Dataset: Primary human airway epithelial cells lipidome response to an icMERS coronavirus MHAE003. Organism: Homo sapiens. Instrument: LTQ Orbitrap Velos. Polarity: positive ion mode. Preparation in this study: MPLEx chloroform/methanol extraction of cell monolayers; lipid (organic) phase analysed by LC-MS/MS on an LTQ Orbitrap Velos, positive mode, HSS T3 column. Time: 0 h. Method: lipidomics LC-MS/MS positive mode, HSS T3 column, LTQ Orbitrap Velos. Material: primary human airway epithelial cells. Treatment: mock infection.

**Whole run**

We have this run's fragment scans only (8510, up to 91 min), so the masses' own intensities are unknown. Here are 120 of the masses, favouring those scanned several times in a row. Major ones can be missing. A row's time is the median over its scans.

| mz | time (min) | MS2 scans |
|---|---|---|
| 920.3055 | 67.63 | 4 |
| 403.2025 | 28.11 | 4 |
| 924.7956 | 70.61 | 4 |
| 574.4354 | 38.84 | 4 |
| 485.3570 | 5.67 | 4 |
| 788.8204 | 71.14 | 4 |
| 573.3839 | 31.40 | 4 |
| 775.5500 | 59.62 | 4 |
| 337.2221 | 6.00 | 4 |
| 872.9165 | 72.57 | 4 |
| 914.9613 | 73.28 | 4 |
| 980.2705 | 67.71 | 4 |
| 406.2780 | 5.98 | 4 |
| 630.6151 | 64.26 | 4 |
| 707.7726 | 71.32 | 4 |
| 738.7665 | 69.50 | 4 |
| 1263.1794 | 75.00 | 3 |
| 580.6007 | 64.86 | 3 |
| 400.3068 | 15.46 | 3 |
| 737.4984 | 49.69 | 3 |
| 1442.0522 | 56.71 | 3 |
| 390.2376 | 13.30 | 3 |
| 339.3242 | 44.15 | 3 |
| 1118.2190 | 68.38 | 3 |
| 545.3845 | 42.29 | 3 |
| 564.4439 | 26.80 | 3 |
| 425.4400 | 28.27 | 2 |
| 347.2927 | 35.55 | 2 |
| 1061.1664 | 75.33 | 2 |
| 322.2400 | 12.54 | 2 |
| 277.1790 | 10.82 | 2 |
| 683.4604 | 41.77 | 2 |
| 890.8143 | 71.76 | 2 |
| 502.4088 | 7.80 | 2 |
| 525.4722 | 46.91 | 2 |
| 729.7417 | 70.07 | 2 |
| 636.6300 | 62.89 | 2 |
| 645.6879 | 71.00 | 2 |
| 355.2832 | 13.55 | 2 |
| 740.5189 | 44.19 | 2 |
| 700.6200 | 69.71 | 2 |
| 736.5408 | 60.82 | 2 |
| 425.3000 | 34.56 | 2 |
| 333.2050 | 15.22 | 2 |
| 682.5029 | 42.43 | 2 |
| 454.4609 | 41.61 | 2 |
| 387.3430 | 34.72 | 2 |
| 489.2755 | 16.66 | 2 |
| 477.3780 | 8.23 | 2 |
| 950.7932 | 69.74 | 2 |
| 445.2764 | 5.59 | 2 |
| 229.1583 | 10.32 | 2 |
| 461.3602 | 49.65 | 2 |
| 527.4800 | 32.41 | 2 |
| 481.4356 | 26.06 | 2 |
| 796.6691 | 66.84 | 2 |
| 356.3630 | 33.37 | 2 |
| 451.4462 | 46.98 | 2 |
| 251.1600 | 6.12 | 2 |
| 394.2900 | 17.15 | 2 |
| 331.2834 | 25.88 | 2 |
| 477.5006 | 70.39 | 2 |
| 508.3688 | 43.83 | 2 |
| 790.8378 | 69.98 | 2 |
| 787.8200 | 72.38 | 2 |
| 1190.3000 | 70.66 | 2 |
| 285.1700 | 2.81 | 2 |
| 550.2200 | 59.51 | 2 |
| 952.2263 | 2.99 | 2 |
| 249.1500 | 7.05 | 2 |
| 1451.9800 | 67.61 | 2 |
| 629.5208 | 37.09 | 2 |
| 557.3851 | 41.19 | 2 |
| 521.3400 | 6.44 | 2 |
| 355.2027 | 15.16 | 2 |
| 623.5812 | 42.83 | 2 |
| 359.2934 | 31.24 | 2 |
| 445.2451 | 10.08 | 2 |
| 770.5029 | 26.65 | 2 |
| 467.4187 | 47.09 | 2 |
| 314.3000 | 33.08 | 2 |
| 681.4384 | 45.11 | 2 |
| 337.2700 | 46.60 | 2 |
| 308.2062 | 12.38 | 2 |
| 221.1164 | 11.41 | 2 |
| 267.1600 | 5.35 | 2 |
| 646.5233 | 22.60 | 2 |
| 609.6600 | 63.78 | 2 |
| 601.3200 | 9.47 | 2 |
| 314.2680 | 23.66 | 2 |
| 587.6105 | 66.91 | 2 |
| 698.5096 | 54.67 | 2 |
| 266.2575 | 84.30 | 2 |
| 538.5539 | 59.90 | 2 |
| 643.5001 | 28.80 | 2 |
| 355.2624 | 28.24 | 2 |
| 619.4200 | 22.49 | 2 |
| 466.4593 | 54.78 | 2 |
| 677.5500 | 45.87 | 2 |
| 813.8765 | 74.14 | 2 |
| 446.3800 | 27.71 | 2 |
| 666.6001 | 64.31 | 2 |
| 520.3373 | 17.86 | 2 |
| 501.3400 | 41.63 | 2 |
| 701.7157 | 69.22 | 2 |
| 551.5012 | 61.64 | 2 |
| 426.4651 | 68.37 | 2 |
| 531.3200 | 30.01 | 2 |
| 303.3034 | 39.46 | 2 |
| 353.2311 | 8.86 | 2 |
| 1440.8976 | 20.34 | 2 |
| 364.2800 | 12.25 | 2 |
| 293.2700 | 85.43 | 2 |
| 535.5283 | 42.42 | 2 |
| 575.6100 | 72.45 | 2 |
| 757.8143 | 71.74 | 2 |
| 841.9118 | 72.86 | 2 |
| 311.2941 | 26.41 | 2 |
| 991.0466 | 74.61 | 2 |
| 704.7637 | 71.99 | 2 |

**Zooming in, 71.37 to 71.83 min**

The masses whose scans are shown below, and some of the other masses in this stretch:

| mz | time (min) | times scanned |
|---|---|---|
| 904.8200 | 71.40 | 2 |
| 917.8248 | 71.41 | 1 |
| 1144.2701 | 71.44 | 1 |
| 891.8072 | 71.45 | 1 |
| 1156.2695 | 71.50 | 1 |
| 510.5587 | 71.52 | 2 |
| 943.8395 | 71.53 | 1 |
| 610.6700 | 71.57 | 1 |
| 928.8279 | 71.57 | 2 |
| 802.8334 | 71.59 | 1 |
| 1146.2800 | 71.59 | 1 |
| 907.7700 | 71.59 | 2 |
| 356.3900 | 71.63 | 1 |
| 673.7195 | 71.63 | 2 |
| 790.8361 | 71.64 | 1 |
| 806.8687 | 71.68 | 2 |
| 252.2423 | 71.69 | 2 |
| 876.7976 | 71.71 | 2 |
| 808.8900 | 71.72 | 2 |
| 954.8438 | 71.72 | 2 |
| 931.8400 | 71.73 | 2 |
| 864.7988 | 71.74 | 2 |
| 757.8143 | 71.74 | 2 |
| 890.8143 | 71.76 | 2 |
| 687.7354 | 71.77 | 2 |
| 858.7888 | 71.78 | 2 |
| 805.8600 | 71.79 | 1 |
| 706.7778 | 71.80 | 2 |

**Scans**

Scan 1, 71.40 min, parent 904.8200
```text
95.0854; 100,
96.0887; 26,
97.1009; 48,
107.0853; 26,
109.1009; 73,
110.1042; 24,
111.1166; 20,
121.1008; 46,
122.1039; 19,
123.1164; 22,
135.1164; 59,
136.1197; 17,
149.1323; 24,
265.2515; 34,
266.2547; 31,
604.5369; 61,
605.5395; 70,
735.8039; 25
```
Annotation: Tentative composition C57H108NO6+. The selected precursor is its M+2 isotope peak.

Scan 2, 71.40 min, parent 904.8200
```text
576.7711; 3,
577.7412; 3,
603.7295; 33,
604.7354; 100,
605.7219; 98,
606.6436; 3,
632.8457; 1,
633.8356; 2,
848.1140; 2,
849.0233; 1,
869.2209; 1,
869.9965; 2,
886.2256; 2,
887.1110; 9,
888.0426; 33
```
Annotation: Tentative composition C57H108NO6+. The selected precursor is its M+2 isotope peak.

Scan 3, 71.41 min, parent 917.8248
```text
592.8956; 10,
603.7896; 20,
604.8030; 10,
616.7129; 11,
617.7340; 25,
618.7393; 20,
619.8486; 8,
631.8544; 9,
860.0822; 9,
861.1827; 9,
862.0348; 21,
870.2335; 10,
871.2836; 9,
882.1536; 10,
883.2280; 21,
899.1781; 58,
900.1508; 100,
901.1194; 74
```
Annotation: Tentative composition C57H109N2O6+. This ion alone may not settle the call.

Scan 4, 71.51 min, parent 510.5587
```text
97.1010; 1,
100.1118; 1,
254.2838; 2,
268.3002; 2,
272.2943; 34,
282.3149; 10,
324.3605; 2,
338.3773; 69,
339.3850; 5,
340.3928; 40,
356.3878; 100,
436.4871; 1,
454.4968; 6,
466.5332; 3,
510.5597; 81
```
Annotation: C34H72NO+; most likely C34H72NO as [M]+. No structure assigned.
Possible structures for C34H72NO [M]+ (probability): CCCCCCCCCCCCCCCCC[N+](CCO)(CCCC)CCCCCCCCCCC (in silico), p=0.14 | none of these, p=0.86
Annotated peaks: 272.2943 = C17H38NO+ | 282.3149 = C19H40N+ | 338.3773 = C23H48N+ (loss of C11H24O) | 340.3928 = C23H50N+ (loss of C11H22O) | 356.3878 = C23H50NO+ (loss of C11H22) | 454.4968 = C30H64NO+ (loss of C4H8) | 510.5597 = C34H72NO+ precursor

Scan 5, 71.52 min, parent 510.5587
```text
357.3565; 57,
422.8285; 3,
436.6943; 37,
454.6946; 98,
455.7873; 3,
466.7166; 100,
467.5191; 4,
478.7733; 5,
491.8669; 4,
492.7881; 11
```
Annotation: Composition C34H72NO+; not identified further. This scan alone may not settle the call.

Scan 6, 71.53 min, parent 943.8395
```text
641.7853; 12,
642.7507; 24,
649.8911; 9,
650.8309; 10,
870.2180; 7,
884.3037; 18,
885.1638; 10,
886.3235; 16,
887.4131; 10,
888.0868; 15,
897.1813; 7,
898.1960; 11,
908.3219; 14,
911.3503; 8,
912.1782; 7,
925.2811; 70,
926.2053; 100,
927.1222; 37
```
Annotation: Tentative composition C59H111N2O6+. This ion alone may not settle the call. Much of the strong signal is not assigned to this ion.

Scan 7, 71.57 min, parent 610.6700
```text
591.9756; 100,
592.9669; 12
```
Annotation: Likely inorganic or metal-containing ion. This scan alone may not settle the call.

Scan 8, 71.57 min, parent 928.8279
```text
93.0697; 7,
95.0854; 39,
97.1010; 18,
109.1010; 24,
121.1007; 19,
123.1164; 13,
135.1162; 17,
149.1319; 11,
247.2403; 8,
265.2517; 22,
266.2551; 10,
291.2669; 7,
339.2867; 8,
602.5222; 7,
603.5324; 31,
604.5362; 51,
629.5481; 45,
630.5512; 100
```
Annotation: Level 3: TG 56:4 | C59H106O6 | [M+NH4]+. Sum composition; the individual chains are not resolved.
Annotated peaks: 93.0697 = C7H9+ | 95.0854 = C7H11+ | 97.1010 = C7H13+ | 109.1010 = C8H13+ | 121.1007 = C9H13+ | 123.1164 = C9H15+ | 135.1162 = C10H15+ | 149.1319 = C11H17+ | 247.2403 = C18H31+ | 265.2517 = C18H33O+ | 291.2669 = C20H35O+ | 339.2867 = C21H39O3+ | 603.5324 = C39H71O4+ | 629.5481 = C41H73O4+

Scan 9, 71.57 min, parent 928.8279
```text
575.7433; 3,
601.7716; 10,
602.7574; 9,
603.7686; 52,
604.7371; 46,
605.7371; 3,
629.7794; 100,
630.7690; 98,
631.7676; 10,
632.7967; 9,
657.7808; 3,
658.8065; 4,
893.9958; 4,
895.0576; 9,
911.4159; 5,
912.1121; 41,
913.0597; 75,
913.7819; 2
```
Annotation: Tentative composition C59H110NO6+.

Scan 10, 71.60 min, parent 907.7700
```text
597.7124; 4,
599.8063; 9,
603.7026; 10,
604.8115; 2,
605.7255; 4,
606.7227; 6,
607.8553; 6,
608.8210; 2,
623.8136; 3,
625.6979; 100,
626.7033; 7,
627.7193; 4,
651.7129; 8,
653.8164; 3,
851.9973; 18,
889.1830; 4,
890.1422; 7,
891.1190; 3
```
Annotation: Composition C57H104NaO6+; not identified further. This scan alone may not settle the call.

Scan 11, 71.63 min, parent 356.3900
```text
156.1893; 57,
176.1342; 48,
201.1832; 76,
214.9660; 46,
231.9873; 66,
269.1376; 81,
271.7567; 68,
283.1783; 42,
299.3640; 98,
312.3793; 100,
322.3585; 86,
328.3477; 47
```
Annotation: Tentative composition C23H50NO+. This scan alone may not settle the call. Much of the strong signal is not assigned to this ion.

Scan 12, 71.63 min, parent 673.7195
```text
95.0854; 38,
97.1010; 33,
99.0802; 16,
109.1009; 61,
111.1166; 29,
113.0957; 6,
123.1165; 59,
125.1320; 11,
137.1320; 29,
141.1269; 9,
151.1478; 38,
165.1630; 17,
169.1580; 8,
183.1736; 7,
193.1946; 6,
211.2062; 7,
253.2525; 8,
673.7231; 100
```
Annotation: Ranked ion formulas (unconfirmed): C47H93O+, score 0.56. If right, neutral C47H92O, [M+H]+. Under C47H93O+: assigned ions: 253.2525 C17H33O+, 211.2062 C14H27O+, 193.1946 C14H25+, 183.1736 C12H23O+, 169.1580 C11H21O+, 165.1630 C12H21+, 151.1478 C11H19+, 141.1269 C9H17O+, 137.1320 C10H17+, 125.1320 C9H17+, 123.1165 C9H15+, 113.0957 C7H13O+, 111.1166 C8H15+, 109.1009 C8H13+, 99.0802 C6H11O+, 97.1010 C7H13+, 95.0854 C7H11+.

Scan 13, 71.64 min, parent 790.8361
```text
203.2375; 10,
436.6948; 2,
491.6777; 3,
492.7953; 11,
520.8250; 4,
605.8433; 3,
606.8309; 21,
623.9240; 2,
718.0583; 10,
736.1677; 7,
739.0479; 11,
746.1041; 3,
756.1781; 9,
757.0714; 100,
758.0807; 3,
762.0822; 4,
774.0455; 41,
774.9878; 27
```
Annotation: Tentative composition C53H108NO2+. This scan alone may not settle the call. Much of the strong signal is not assigned to this ion.

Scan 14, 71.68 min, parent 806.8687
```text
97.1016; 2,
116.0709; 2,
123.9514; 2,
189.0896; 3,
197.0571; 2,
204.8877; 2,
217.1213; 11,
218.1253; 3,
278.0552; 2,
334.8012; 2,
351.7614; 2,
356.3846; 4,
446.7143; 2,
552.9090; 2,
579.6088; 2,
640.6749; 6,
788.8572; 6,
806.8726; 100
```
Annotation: Precursor loses H2O to 788.8572. By mass alone: 116.0709 C5H10NO2+, 97.1016 C7H13+.

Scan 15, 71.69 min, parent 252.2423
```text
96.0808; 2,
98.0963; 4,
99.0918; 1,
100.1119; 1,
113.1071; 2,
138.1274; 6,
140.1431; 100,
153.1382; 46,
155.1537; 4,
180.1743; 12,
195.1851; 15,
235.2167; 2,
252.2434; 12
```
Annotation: C15H30N3+; most likely C15H29N3 as [M+H]+. No structure assigned.
Annotated peaks: 98.0963 = C6H12N+ (loss of C9H18N2) | 138.1274 = C9H16N+ (loss of C6H14N2) | 140.1431 = C9H18N+ (loss of C6H12N2) | 153.1382 = C9H17N2+ (loss of C6H13N) | 180.1743 = C12H22N+ (loss of C3H8N2) | 195.1851 = C12H23N2+ (loss of C3H7N) | 252.2434 = C15H30N3+ precursor

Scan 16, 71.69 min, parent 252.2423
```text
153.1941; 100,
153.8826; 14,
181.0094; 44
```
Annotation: Composition C15H30N3+; not identified further. This scan alone may not settle the call. Much of the strong signal is not assigned to this ion.

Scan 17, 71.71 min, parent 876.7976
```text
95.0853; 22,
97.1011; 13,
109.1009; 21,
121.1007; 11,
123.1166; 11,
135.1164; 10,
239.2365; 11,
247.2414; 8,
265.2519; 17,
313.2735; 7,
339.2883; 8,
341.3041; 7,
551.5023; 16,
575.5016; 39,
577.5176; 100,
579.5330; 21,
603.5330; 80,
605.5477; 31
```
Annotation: [M+NH4]+ of TG 52:2, C55H102O6 (rule-based lipid annotation).
Annotated peaks: 95.0853 = C7H11+ | 97.1011 = C7H13+ | 109.1009 = C8H13+ | 121.1007 = C9H13+ | 123.1166 = C9H15+ | 135.1164 = C10H15+ | 239.2365 = C16H31O+ | 247.2414 = C18H31+ | 265.2519 = C18H33O+ | 313.2735 = C19H37O3+ | 339.2883 = C21H39O3+ | 341.3041 = C21H41O3+ | 551.5023 = C35H67O4+ | 575.5016 = C37H67O4+ | 577.5176 = C37H69O4+ | 579.5330 = C37H71O4+ | 603.5330 = C39H71O4+ | 605.5477 = C39H73O4+

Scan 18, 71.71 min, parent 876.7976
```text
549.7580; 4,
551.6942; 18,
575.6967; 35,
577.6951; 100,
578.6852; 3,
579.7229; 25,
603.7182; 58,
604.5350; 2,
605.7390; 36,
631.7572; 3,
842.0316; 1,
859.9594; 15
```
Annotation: Composition C55H106NO6+; not identified further. This scan alone may not settle the call.

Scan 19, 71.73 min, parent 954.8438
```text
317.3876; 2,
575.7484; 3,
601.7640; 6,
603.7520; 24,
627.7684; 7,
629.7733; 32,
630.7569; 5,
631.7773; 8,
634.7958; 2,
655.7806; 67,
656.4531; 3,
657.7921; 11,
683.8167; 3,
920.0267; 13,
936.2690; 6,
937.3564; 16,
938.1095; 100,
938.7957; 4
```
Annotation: Tentative composition C61H112NO6+.

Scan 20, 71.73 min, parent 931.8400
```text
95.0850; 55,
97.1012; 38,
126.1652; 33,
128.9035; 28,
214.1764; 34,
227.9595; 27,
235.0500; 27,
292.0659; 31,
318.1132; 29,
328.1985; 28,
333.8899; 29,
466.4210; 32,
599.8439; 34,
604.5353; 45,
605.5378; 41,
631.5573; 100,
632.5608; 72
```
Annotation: Composition C58H111N2O6+; not identified further. This ion alone may not settle the call.
Annotated peaks: 95.0850 = C7H11+ | 97.1012 = C7H13+ | 328.1985 = C16H28N2O5+• | 605.5378 = C38H71NO4+• | 631.5573 = C36H75N2O6+ | 632.5608 = C40H74NO4+

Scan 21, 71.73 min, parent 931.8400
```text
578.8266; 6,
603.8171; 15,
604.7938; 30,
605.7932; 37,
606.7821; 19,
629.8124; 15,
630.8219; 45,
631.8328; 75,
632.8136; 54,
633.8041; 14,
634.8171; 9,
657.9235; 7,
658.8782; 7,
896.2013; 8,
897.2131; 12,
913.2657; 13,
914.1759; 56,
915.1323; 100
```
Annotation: Composition C58H111N2O6+; not identified further. This ion alone may not settle the call.

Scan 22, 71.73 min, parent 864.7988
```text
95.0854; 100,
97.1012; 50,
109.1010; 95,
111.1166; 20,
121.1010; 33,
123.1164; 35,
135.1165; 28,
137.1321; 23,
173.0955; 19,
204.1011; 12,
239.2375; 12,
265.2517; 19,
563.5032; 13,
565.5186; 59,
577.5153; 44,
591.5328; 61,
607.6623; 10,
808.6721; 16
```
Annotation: triacylglycerol; TG 51:1; C54H102O6; [M+NH4]+.
Annotated peaks: 95.0854 = C7H11+ | 97.1012 = C7H13+ | 109.1010 = C8H13+ | 111.1166 = C8H15+ | 121.1010 = C9H13+ | 123.1164 = C9H15+ | 135.1165 = C10H15+ | 137.1321 = C10H17+ | 173.0955 = C12H13O+ | 204.1011 = C12H14NO2+ | 239.2375 = C16H31O+ | 265.2517 = C18H33O+ | 563.5032 = C36H67O4+ | 565.5186 = C36H69O4+ | 577.5153 = C37H69O4+ | 591.5328 = C38H71O4+

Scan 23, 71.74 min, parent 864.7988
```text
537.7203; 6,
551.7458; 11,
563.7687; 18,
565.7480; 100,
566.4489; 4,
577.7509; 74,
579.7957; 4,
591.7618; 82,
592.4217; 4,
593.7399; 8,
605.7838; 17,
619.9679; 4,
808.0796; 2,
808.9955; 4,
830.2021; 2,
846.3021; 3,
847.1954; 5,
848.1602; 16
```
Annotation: Composition C54H106NO6+; not identified further. This scan alone may not settle the call.

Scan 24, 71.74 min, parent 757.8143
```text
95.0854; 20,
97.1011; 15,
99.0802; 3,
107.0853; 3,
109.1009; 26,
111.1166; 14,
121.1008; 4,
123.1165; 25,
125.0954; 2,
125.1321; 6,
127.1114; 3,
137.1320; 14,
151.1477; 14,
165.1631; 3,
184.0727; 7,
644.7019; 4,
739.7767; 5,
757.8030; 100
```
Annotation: Ranked ion formulas (unconfirmed): C53H105O+, score 0.41. By mass alone: 165.1631 C12H21+, 151.1477 C11H19+, 137.1320 C10H17+, 125.1321 C9H17+, 123.1165 C9H15+, 121.1008 C9H13+, 111.1166 C8H15+, 109.1009 C8H13+, 107.0853 C8H11+, 97.1011 C7H13+, 95.0854 C7H11+.

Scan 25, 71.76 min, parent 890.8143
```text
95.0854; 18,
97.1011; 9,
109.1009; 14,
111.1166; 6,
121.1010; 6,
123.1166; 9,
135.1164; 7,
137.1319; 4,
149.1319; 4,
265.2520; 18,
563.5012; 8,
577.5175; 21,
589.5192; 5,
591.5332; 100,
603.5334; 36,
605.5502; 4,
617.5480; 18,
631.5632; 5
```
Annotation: Lipid: TG 53:2 (C56H104O6, [M+NH4]+).
Annotated peaks: 95.0854 = C7H11+ | 97.1011 = C7H13+ | 109.1009 = C8H13+ | 111.1166 = C8H15+ | 121.1010 = C9H13+ | 123.1166 = C9H15+ | 135.1164 = C10H15+ | 149.1319 = C11H17+ | 265.2520 = C18H33O+ | 563.5012 = C36H67O4+ | 577.5175 = C37H69O4+ | 589.5192 = C38H69O4+ | 591.5332 = C38H71O4+ | 603.5334 = C39H71O4+ | 605.5502 = C39H73O4+ | 617.5480 = C40H73O4+ | 631.5632 = C41H75O4+

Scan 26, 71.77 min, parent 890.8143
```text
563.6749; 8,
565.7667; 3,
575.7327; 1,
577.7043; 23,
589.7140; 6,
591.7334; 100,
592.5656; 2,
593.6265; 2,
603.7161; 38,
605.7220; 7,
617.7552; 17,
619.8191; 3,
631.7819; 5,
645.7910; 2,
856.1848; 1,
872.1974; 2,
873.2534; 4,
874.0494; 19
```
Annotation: Tentative composition C56H108NO6+.

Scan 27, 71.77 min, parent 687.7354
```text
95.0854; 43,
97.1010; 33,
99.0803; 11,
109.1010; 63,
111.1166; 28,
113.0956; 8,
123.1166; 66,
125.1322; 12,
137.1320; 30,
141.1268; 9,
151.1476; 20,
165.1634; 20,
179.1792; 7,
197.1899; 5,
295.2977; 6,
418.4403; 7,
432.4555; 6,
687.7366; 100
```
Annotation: Ranked ion formulas (unconfirmed): C48H95O+, score 0.53. If right, neutral C48H94O, [M+H]+. Under C48H95O+: peaks explained: 295.2977 C20H39O+, 197.1899 C13H25O+, 179.1792 C13H23+, 165.1634 C12H21+, 151.1476 C11H19+, 141.1268 C9H17O+, 137.1320 C10H17+, 125.1322 C9H17+, 123.1166 C9H15+, 113.0956 C7H13O+, 111.1166 C8H15+, 109.1010 C8H13+, 99.0803 C6H11O+, 97.1010 C7H13+, 95.0854 C7H11+.

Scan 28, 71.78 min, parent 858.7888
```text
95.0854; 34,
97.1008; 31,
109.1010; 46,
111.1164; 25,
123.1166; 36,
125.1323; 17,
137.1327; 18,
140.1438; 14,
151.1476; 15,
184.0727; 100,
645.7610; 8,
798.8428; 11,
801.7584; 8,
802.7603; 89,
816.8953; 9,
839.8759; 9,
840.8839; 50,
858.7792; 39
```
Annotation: By mass alone: 151.1476 C11H19+, 140.1438 C9H18N+, 137.1327 C10H17+, 125.1323 C9H17+, 123.1166 C9H15+, 111.1164 C8H15+, 109.1010 C8H13+, 97.1008 C7H13+, 95.0854 C7H11+.

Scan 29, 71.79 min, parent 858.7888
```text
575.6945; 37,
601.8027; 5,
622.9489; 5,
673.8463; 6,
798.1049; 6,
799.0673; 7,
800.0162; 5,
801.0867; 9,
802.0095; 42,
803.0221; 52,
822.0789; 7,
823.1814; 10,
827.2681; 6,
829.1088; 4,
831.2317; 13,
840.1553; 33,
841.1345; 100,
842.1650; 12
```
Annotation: Tentative composition C55H104NO5+. This scan alone may not settle the call.

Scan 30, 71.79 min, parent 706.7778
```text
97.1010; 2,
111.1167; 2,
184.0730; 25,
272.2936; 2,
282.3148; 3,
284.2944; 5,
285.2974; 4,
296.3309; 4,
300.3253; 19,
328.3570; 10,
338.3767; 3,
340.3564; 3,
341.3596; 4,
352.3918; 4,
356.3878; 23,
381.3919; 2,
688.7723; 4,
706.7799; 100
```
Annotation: By mass alone: 111.1167 C8H15+, 97.1010 C7H13+.

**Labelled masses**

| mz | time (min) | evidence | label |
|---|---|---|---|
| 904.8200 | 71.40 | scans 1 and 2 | perhaps an isotope peak of C57H108NO6+ |
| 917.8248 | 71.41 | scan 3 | tentatively C57H109N2O6+ |
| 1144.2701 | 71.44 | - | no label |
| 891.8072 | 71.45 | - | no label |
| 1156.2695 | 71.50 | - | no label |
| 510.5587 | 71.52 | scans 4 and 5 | probably C34H72NO [M]+ |
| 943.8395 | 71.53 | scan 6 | tentatively C59H111N2O6+ (the spectrum may be mixed) |
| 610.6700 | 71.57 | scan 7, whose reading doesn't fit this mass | no label |
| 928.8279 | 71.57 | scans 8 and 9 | TG 56:4, C59H106O6 [M+NH4]+ |
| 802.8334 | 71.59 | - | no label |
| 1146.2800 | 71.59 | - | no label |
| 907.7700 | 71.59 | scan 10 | probably C57H104NaO6+ |
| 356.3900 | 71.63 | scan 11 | tentatively C23H50NO+ (the spectrum may be mixed) |
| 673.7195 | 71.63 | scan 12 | no label |
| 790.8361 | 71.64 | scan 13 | tentatively C53H108NO2+ (the spectrum may be mixed) |
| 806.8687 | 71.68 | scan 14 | no label |
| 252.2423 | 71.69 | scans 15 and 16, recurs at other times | probably C15H29N3 [M+H]+ (perhaps background, or a peak's tail) |
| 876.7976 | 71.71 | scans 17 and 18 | TG 52:2, C55H102O6 [M+NH4]+ |
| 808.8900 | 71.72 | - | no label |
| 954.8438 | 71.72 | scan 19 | tentatively C61H112NO6+ |
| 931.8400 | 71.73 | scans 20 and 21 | probably C58H111N2O6+ |
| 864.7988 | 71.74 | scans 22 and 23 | TG 51:1, C54H102O6 [M+NH4]+ |
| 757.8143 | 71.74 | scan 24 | no label |
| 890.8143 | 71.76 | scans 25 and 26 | TG 53:2, C56H104O6 [M+NH4]+ |
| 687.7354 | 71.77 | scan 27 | no label |
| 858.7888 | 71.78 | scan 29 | tentatively C55H104NO5+ |
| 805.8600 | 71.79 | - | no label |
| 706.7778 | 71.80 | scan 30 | no label |